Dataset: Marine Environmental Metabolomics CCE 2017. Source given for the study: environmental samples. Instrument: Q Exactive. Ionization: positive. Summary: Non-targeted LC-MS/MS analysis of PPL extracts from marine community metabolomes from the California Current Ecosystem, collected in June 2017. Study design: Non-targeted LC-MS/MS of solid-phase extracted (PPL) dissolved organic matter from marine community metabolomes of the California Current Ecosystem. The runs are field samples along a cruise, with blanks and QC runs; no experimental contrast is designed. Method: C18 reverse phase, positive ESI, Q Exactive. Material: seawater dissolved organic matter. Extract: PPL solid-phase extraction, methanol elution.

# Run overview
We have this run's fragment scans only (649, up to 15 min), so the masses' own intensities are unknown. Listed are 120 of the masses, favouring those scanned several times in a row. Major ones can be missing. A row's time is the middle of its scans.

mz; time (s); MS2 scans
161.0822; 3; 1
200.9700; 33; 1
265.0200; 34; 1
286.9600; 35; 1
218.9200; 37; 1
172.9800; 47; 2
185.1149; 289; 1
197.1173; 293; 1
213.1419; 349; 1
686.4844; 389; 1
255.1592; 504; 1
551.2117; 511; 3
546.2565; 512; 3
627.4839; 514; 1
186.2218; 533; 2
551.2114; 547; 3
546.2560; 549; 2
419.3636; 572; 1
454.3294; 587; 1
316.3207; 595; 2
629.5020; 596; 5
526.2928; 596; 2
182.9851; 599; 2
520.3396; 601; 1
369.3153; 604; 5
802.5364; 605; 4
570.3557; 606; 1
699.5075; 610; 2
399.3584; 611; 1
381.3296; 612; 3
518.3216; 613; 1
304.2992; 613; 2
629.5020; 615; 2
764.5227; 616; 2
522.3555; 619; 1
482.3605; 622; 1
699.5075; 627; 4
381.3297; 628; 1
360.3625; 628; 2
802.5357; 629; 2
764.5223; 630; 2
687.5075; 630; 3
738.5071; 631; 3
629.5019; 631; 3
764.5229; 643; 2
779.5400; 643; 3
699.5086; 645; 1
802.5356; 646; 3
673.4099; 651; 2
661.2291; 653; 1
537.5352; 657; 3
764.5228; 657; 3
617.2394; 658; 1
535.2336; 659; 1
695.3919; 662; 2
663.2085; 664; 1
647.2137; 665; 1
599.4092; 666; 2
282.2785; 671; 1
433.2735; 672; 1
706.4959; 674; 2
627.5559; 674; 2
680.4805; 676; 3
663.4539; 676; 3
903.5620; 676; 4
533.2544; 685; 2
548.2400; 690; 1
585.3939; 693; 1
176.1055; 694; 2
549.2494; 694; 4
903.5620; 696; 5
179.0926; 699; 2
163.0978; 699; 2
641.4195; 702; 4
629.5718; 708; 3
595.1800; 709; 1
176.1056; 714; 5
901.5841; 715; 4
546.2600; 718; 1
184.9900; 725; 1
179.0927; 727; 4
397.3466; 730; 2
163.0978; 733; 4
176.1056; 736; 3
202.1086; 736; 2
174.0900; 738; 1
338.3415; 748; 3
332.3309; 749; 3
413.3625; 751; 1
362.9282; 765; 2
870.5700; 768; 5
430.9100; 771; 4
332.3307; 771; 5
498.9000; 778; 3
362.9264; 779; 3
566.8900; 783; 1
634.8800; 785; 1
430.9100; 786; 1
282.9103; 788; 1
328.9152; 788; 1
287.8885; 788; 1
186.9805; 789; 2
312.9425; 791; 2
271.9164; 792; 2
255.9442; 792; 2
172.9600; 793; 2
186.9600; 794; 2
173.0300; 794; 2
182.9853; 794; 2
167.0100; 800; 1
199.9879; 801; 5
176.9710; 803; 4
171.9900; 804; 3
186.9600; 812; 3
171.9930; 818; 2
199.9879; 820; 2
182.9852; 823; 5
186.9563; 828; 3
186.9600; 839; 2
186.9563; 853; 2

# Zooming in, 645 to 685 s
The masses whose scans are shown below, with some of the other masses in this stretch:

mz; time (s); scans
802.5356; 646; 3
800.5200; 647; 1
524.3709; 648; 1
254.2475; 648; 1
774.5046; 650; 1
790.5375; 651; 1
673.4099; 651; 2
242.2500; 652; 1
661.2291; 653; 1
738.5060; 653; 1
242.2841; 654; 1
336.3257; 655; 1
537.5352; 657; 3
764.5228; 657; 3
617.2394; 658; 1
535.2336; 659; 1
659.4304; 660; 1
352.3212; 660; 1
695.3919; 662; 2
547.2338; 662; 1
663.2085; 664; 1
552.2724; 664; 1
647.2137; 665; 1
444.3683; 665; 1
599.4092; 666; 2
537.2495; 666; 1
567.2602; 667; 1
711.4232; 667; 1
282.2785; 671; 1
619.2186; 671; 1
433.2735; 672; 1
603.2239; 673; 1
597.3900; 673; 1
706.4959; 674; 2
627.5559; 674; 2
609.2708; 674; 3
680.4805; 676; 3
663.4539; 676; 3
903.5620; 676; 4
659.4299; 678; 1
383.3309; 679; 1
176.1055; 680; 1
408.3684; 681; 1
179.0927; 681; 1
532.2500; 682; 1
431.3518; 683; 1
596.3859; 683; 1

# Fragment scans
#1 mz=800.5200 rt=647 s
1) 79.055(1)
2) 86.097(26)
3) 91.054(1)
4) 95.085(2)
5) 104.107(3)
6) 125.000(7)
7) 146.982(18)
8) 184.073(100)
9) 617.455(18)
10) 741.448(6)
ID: Best ion formula, uncertain: C44H76NNaO8P+. Estimated probability 0.81.
Assigned peaks:
- 86.097 C5H12N+
- 146.982 C2H5NaO4P+
- 741.448 C41H67NaO8P+ (loss of C3H9N)

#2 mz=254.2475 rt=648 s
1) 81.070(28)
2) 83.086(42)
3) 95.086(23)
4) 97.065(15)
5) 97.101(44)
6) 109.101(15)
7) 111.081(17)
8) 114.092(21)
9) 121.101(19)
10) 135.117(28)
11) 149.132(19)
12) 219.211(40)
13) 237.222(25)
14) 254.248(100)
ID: Likely formula C16H31NO ([M+H]+, ion C16H32NO+). Estimated probability 0.73. Class: Fatty Acyls.
Assigned peaks:
- 81.070 C6H9+ (loss of C10H23NO)
- 83.086 C6H11+ (loss of C10H21NO)
- 95.086 C7H11+ (loss of C9H21NO)
- 97.065 C6H9O+ (loss of C10H23N)
- 97.101 C7H13+ (loss of C9H19NO)
- 109.101 C8H13+ (loss of C8H19NO)
- 111.081 C7H11O+ (loss of C9H21N)
- 114.092 C6H12NO+ (loss of C10H20)
- 121.101 C9H13+
- 135.117 C10H15+
- 219.211 C16H27+ (loss of H2O + NH3)
- 237.222 C16H29O+ (loss of NH3)
- 254.248 C16H32NO+ (precursor)

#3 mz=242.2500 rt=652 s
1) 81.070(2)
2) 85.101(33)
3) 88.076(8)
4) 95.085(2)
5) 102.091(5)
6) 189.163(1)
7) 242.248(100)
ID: Likely formula C15H31NO ([M+H]+, ion C15H32NO+). Estimated probability 0.80.
Assigned peaks:
- 81.070 C6H9+
- 85.101 C6H13+ (loss of C9H19NO)
- 88.076 C4H10NO+ (loss of C11H22)
- 95.085 C7H11+
- 102.091 C5H12NO+ (loss of C10H20)
- 242.248 C15H32NO+ (precursor)

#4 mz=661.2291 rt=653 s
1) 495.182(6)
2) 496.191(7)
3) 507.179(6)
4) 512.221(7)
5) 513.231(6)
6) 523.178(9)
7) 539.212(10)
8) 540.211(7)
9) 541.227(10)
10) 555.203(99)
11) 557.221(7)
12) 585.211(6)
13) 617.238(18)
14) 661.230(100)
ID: Best ion formula, uncertain: C37H33N4O8+. Estimated probability 0.54.
Assigned peaks:
- 496.191 C34H26NO3+ (loss of C3H7N3O5)
- 512.221 C35H30NO3+ (loss of C2H3N3O5)
- 617.238 C36H33N4O6+ (loss of CO2)
- 661.230 C37H33N4O8+ (precursor)

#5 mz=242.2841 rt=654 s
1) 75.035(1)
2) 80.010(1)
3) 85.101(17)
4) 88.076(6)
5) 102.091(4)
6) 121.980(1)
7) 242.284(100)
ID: Ion formula C16H36N+; adduct and structure open. A better scan would help confirm this. Estimated probability 0.98.
Assigned peaks:
- 85.101 C6H13+ (loss of C10H23N)
- 242.284 C16H36N+ (precursor)

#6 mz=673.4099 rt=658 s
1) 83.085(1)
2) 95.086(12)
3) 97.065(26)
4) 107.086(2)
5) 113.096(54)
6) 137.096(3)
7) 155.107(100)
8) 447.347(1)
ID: Best ion formula, uncertain: C42H57O7+. This ion alone may not settle the call. Estimated probability 0.81.
Assigned peaks:
- 95.086 C7H11+
- 97.065 C6H9O+
- 113.096 C7H13O+
- 155.107 C9H15O2+

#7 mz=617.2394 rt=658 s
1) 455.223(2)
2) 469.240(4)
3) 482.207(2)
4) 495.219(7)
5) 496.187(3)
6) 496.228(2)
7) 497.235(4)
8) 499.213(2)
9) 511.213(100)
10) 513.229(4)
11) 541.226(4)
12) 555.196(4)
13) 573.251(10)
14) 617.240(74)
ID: Best ion formula, uncertain: C36H33N4O6+. Estimated probability 0.64.
Assigned peaks:
- 495.219 C33H27N4O+ (loss of C3H6O5)
- 573.251 C35H33N4O4+ (loss of CO2)
- 617.240 C36H33N4O6+ (precursor)

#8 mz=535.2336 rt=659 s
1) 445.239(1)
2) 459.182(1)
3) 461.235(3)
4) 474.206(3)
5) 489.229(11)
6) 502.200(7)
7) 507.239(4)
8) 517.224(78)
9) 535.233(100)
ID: Likely formula C32H30N4O4 ([M+H]+, ion C32H31N4O4+). Estimated probability 0.83.
Assigned peaks:
- 489.229 C31H29N4O2+ (loss of CH2O2)
- 507.239 C31H31N4O3+ (loss of CO)
- 517.224 C32H29N4O3+ (loss of H2O)
- 535.233 C32H31N4O4+ (precursor)

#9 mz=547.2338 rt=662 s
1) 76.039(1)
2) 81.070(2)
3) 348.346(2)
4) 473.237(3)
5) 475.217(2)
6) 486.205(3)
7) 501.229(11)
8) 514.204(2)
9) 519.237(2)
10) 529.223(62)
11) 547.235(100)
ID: Likely formula C33H30N4O4 ([M+H]+, ion C33H31N4O4+). Estimated probability 0.73.
Assigned peaks:
- 501.229 C32H29N4O2+ (loss of CH2O2)
- 529.223 C33H29N4O3+ (loss of H2O)
- 547.235 C33H31N4O4+ (precursor)
Chance of each structure for C33H30N4O4 [M+H]+:
- 11% C=CC1=C(C)c2cc3[nH]c(cc4nc5c6c7[nH]c(cc1n2)c(C)c7C(=O)OC6(O)C(=O)CCC5C4C)c(C)c3C=C (in silico)
- 89% none of these

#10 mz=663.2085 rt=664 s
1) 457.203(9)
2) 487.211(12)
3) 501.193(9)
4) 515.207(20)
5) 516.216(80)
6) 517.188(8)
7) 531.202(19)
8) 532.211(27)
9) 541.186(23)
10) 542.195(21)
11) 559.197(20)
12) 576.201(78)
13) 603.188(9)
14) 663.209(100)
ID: Formula candidates: C36H39O8S2+, score 0.08. Neutral losses: C2H4O2 to 603.188.

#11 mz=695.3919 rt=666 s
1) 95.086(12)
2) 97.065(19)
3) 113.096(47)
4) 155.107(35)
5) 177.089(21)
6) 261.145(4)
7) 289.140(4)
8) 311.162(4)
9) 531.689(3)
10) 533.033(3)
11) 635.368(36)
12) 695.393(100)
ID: Likely formula C42H56O7 ([M+Na]+, ion C42H56NaO7+). Estimated probability 0.81.
Assigned peaks:
- 95.086 C7H11+
- 97.065 C6H9O+
- 113.096 C7H13O+
- 155.107 C9H15O2+
- 177.089 C9H14NaO2+
- 261.145 C14H22NaO3+
- 311.162 C18H24NaO3+
- 695.393 C42H56NaO7+ (precursor)

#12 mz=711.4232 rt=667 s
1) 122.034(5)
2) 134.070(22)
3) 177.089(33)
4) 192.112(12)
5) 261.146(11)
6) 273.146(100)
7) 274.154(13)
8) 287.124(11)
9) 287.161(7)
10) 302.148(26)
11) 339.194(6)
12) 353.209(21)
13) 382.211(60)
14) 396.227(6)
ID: Formula candidates: C43H60NaO7+, score 0.20.

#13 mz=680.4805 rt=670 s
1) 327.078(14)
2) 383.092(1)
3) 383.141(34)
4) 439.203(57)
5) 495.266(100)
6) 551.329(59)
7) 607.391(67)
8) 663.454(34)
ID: Likely Tris(2,4-di-tert-butylphenyl)phosphate, CC(C)(C)c1ccc(OP(=O)(Oc2ccc(C(C)(C)C)cc2C(C)(C)C)Oc2ccc(C(C)(C)C)cc2C(C)(C)C)c(C(C)(C)C)c1 (C42H63O4P, [M+NH4]+). Estimated probability 0.84. Class: Organic phosphoric acids and derivatives.
Assigned peaks:
- 327.078 C18H16O4P+
- 383.141 C22H24O4P+
- 439.203 C26H32O4P+
- 495.266 C30H40O4P+ (loss of C12H27N)
- 551.329 C34H48O4P+ (loss of C8H19N)
- 607.391 C38H56O4P+ (loss of C4H11N)
- 663.454 C42H64O4P+ (loss of NH3)
Chance of each structure for C42H63O4P [M+NH4]+:
- 84% Tris(2,4-di-tert-butylphenyl)phosphate, CC(C)(C)c1ccc(OP(=O)(Oc2ccc(C(C)(C)C)cc2C(C)(C)C)Oc2ccc(C(C)(C)C)cc2C(C)(C)C)c(C(C)(C)C)c1
- 16% none of these

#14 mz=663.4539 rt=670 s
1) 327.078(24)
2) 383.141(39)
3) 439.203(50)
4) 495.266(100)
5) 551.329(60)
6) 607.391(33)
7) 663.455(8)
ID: Comes out with scan 13, and together they fit one molecule, C42H63O4P, as [M+NH4]+ there and [M+H]+ here. Neutral formula C42H63O4P ([M+H]+); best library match Tris(2,4-di-tert-butylphenyl)phosphate, SMILES CC(C)(C)c1ccc(OP(=O)(Oc2ccc(C(C)(C)C)cc2C(C)(C)C)Oc2ccc(C(C)(C)C)cc2C(C)(C)C)c(C(C)(C)C)c1.
Assigned peaks:
- 383.141 C22H24O4P+
- 439.203 C26H32O4P+
- 495.266 C30H40O4P+ (loss of C12H24)
- 551.329 C34H48O4P+ (loss of C8H16)
- 607.391 C38H56O4P+ (loss of C4H8)
- 663.455 C42H64O4P+ (precursor)

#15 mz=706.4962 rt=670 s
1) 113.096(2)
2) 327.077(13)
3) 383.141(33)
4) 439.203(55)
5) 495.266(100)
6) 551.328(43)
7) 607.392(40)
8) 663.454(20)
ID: Formula candidates: C44H69NO4P+, score 0.15.

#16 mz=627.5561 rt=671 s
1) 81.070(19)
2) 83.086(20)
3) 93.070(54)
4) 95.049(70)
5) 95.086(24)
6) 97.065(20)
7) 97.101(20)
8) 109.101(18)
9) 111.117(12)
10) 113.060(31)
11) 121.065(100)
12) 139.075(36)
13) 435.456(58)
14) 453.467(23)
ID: Formula candidates: C38H75O6+, score 0.89. The first would be C38H74O6 as [M+H]+. Under C38H75O6+: peaks explained: 453.467 C30H61O2+, 435.456 C30H59O+, 139.075 C8H11O2+, 121.065 C8H9O+, 113.060 C6H9O2+, 111.117 C8H15+, 109.101 C8H13+, 97.101 C7H13+, 97.065 C6H9O+, 95.086 C7H11+, 95.049 C6H7O+, 93.070 C7H9+, 83.086 C6H11+, 81.070 C6H9+.

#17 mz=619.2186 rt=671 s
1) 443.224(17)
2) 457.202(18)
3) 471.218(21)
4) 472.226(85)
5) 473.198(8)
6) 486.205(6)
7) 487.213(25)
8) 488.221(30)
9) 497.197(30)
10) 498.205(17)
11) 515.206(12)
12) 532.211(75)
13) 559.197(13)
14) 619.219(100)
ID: Formula candidates: C35H31N4O7+, score 0.09. Neutral losses: C2H4O2 to 559.197.

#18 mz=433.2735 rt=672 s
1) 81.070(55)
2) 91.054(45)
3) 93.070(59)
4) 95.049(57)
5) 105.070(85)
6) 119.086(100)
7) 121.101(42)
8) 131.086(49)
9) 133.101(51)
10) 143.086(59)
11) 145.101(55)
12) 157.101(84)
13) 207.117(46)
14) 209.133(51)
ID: Best ion formula, uncertain: C29H37O3+. Estimated probability 0.69.
Assigned peaks:
- 81.070 C6H9+
- 91.054 C7H7+
- 93.070 C7H9+
- 95.049 C6H7O+
- 105.070 C8H9+
- 119.086 C9H11+
- 121.101 C9H13+
- 131.086 C10H11+
- 133.101 C10H13+
- 143.086 C11H11+
- 145.101 C11H13+
- 157.101 C12H13+
- 207.117 C16H15+
- 209.133 C16H17+

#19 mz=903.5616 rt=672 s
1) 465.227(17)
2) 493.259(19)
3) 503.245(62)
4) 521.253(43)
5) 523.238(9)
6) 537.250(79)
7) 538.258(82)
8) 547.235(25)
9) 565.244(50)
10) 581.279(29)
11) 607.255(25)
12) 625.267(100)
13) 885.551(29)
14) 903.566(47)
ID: [M+H]+ of C55H74N4O7; a weak lead is C=Cc1c(C)c2cc3nc(c4c5nc(cc6[nH]c(cc1[nH]2)c(C)c6CC)C(C)=C5C(=O)OC4(O)C(=O)OC)C(CCC(=O)OCC=C(C)CCCC(C)CCCC(C)CCCC(C)C)C3C or something close to it. Estimated probability 0.62. Class: Tetrapyrroles and derivatives.
Assigned peaks:
- 465.227 C28H33O6+
- 503.245 C32H31N4O2+
- 521.253 C31H37O7+
- 537.250 C32H33N4O4+
- 538.258 C34H36NO5+
- 547.235 C33H31N4O4+
- 565.244 C33H33N4O5+
- 581.279 C36H39NO6+•
- 607.255 C35H35N4O6+
- 625.267 C35H37N4O7+
- 885.551 C55H73N4O6+ (loss of H2O)
- 903.566 C55H75N4O7+ (precursor)

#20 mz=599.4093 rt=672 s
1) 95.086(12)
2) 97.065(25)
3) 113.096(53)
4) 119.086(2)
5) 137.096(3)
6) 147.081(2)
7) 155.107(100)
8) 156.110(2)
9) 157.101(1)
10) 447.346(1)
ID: Best ion formula, uncertain: C40H55O4+. Estimated probability 0.67.
Assigned peaks:
- 95.086 C7H11+
- 97.065 C6H9O+
- 113.096 C7H13O+
- 155.107 C9H15O2+

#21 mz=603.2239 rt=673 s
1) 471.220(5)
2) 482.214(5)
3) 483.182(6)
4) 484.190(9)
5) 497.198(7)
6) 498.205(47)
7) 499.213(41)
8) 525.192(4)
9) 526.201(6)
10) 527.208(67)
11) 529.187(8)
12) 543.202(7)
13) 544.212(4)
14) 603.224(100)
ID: Best ion formula, uncertain: C35H31N4O6+. Estimated probability 0.56.
Assigned peaks:
- 484.190 C33H26NO3+ (loss of C2H5N3O3)
- 497.198 C32H25N4O2+ (loss of C3H6O4)
- 525.192 C33H25N4O3+ (loss of C2H6O3)
- 527.208 C33H27N4O3+ (loss of C2H4O3)
- 529.187 C32H25N4O4+ (loss of C3H6O2)
- 543.202 C33H27N4O4+ (loss of C2H4O2)
- 603.224 C35H31N4O6+ (precursor)
Chance of each structure for C35H30N4O6 [M+H]+:
- 25% C=CC1=C(C)c2cc3[nH]c(cc4nc(c5c6[nH]c(cc1n2)c(C)c6C(=O)C5(O)C(=O)OC)C(C=CC(=O)O)=C4C)c(C)c3C=C
- 5% C=CC1=C(C)c2cc3[nH]c(c(C=CC4(O)OO4)c3C)c3c4nc(cc5[nH]c(cc1n2)c(C)c5C=C)C(C)=C4C(=O)C3C(=O)OC
- 70% none of these

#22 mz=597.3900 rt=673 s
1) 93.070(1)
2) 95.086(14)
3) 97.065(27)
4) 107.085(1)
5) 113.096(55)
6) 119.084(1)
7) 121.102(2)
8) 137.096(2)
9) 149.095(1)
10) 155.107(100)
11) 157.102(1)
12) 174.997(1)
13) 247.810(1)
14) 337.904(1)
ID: Low-mass fragments fit 155.107 C9H15O2+, 113.096 C7H13O+, 97.065 C6H9O+, 95.086 C7H11+.

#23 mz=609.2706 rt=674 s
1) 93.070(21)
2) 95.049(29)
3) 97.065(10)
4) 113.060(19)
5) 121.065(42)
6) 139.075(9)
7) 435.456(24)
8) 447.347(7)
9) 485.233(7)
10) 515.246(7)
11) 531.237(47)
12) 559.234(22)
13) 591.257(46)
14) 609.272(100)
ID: Best ion formula, uncertain: C35H37N4O6+. Estimated probability 0.59.
Assigned peaks:
- 93.070 C7H9+
- 95.049 C6H7O+
- 97.065 C6H9O+
- 113.060 C6H9O2+
- 121.065 C8H9O+
- 139.075 C8H11O2+
- 531.237 C30H33N3O6+•
- 559.234 C34H31N4O4+
- 609.272 C35H37N4O6+ (precursor)

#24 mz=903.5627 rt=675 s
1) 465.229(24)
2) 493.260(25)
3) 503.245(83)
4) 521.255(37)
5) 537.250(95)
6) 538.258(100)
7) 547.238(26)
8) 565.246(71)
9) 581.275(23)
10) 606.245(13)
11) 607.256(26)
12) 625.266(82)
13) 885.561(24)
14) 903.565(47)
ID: [M+H]+ of C55H74N4O7; a weak lead is C=Cc1c(C)c2cc3nc(c4c5nc(cc6[nH]c(cc1[nH]2)c(C)c6CC)C(C)=C5C(=O)OC4(O)C(=O)OC)C(CCC(=O)OCC=C(C)CCCC(C)CCCC(C)CCCC(C)C)C3C or something close to it. Estimated probability 0.61. Class: Tetrapyrroles and derivatives.
Assigned peaks:
- 537.250 C32H33N4O4+
- 581.275 C34H37N4O5+
- 607.256 C35H35N4O6+
- 625.266 C35H37N4O7+
- 903.565 C55H75N4O7+ (precursor)

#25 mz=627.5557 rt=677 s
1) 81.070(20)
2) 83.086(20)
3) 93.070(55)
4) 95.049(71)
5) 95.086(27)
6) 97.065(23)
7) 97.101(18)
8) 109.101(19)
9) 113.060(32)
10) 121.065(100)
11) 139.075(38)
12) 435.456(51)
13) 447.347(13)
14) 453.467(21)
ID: Formula candidates: C38H75O6+, score 0.87. The first would be C38H74O6 as [M+H]+. Under C38H75O6+: assigned product ions: 453.467 C30H61O2+, 435.456 C30H59O+, 139.075 C8H11O2+, 121.065 C8H9O+, 113.060 C6H9O2+, 109.101 C8H13+, 97.101 C7H13+, 97.065 C6H9O+, 95.086 C7H11+, 95.049 C6H7O+, 93.070 C7H9+, 83.086 C6H11+, 81.070 C6H9+.

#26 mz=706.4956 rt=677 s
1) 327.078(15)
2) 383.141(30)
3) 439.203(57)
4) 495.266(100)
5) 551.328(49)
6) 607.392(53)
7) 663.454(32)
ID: Formula candidates: C44H69NO4P+, score 0.15.

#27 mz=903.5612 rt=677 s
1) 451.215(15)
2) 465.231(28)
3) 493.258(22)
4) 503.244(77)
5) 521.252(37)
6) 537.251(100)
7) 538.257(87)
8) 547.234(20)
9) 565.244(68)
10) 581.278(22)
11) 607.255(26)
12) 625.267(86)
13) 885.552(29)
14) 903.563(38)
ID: [M+H]+ of C55H74N4O7; a weak lead is C=Cc1c(C)c2cc3nc(c4c5nc(cc6[nH]c(cc1[nH]2)c(C)c6CC)C(C)=C5C(=O)OC4(O)C(=O)OC)C(CCC(=O)OCC=C(C)CCCC(C)CCCC(C)CCCC(C)C)C3C or something close to it. Estimated probability 0.61. Class: Tetrapyrroles and derivatives.
Assigned peaks:
- 451.215 C30H29NO3+•
- 465.231 C31H31NO3+•
- 493.258 C30H37O6+
- 537.251 C32H33N4O4+
- 538.257 C32H34N4O4+•
- 547.234 C33H31N4O4+
- 565.244 C33H33N4O5+
- 581.278 C36H39NO6+•
- 607.255 C35H35N4O6+
- 625.267 C35H37N4O7+
- 885.552 C55H73N4O6+ (loss of H2O)
- 903.563 C55H75N4O7+ (precursor)

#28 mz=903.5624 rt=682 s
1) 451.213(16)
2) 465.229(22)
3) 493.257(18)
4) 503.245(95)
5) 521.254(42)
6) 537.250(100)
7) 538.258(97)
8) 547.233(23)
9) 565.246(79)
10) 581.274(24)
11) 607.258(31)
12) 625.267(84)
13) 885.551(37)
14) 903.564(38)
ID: [M+H]+ of C55H74N4O7; a weak lead is C=Cc1c(C)c2cc3nc(c4c5nc(cc6[nH]c(cc1[nH]2)c(C)c6CC)C(C)=C5C(=O)OC4(O)C(=O)OC)C(CCC(=O)OCC=C(C)CCCC(C)CCCC(C)CCCC(C)C)C3C or something close to it. Estimated probability 0.61. Class: Tetrapyrroles and derivatives.
Assigned peaks:
- 451.213 C28H27N4O2+
- 465.229 C29H29N4O2+
- 537.250 C32H33N4O4+
- 547.233 C33H31N4O4+
- 565.246 C33H33N4O5+
- 581.274 C34H37N4O5+
- 607.258 C37H37NO7+•
- 625.267 C35H37N4O7+
- 885.551 C55H73N4O6+ (loss of H2O)
- 903.564 C55H75N4O7+ (precursor)

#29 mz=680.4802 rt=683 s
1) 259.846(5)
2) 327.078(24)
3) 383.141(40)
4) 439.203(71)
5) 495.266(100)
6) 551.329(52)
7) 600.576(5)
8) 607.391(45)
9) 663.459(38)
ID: Likely Tris(2,4-di-tert-butylphenyl)phosphate, CC(C)(C)c1ccc(OP(=O)(Oc2ccc(C(C)(C)C)cc2C(C)(C)C)Oc2ccc(C(C)(C)C)cc2C(C)(C)C)c(C(C)(C)C)c1 (C42H63O4P, [M+NH4]+). Estimated probability 0.84. Class: Organic phosphoric acids and derivatives.
Assigned peaks:
- 327.078 C18H16O4P+
- 383.141 C22H24O4P+
- 439.203 C26H32O4P+
- 495.266 C30H40O4P+ (loss of C12H27N)
- 551.329 C34H48O4P+ (loss of C8H19N)
- 607.391 C38H56O4P+ (loss of C4H11N)
Chance of each structure for C42H63O4P [M+NH4]+:
- 84% Tris(2,4-di-tert-butylphenyl)phosphate, CC(C)(C)c1ccc(OP(=O)(Oc2ccc(C(C)(C)C)cc2C(C)(C)C)Oc2ccc(C(C)(C)C)cc2C(C)(C)C)c(C(C)(C)C)c1
- 16% none of these

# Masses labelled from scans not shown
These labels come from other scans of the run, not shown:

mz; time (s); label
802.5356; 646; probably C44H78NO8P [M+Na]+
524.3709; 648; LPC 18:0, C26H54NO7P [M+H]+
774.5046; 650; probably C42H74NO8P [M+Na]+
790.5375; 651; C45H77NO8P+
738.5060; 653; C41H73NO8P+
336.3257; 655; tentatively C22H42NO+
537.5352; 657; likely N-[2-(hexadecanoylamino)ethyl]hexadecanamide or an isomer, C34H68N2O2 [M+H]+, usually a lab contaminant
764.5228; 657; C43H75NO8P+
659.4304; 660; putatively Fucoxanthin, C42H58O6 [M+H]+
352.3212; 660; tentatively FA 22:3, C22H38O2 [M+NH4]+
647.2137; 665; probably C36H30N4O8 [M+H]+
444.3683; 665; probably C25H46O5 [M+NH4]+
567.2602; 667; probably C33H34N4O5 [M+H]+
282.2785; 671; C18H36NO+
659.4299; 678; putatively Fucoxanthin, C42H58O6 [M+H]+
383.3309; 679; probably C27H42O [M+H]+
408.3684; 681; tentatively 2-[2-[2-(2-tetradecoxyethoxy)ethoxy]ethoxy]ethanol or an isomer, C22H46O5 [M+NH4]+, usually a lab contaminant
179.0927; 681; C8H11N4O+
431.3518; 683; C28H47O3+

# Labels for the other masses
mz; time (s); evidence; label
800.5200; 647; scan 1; tentatively C44H76NNaO8P+
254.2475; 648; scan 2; probably C16H31NO [M+H]+
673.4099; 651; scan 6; tentatively C42H57O7+
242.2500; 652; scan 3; probably C15H31NO [M+H]+
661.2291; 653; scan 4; tentatively C37H33N4O8+
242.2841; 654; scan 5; probably C16H36N+
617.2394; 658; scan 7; tentatively C36H33N4O6+
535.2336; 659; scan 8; probably C32H30N4O4 [M+H]+
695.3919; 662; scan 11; probably C42H56O7 [M+Na]+
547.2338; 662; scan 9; probably C33H30N4O4 [M+H]+
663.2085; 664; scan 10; no label
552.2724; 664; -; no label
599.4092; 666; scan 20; tentatively C40H55O4+
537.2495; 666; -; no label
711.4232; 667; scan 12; no label
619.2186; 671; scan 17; no label
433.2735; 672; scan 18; tentatively C29H37O3+
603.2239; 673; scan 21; tentatively C35H31N4O6+
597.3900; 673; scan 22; no label
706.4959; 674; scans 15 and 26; no label
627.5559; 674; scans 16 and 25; no label
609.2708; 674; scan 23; tentatively C35H37N4O6+
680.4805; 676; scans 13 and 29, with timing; probably [M+NH4]+ of the molecule that gives 663.4539 (putatively Tris(2,4-di-tert-butylphenyl)phosphate), usually a lab contaminant
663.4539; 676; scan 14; putatively Tris(2,4-di-tert-butylphenyl)phosphate, C42H63O4P [M+H]+, usually a lab contaminant
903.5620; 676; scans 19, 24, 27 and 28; tentatively C=Cc1c(C)c2cc3nc(c4c5nc(cc6[nH]c(cc1[nH]2)c(C)c6CC)C(C)=C5C(=O)OC4(O)C(=O)OC)C(CCC(=O)OCC=C(C)CCCC(C)CCCC(C)CCCC(C)C)C3C or an isomer, C55H74N4O7 [M+H]+
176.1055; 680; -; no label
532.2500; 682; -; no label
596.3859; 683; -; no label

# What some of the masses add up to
- At 676 s, 2 masses probably come from one molecule, putatively Tris(2,4-di-tert-butylphenyl)phosphate (C42H63O4P), usually a lab contaminant: 663.4539 [M+H]+ and 680.4805 [M+NH4]+.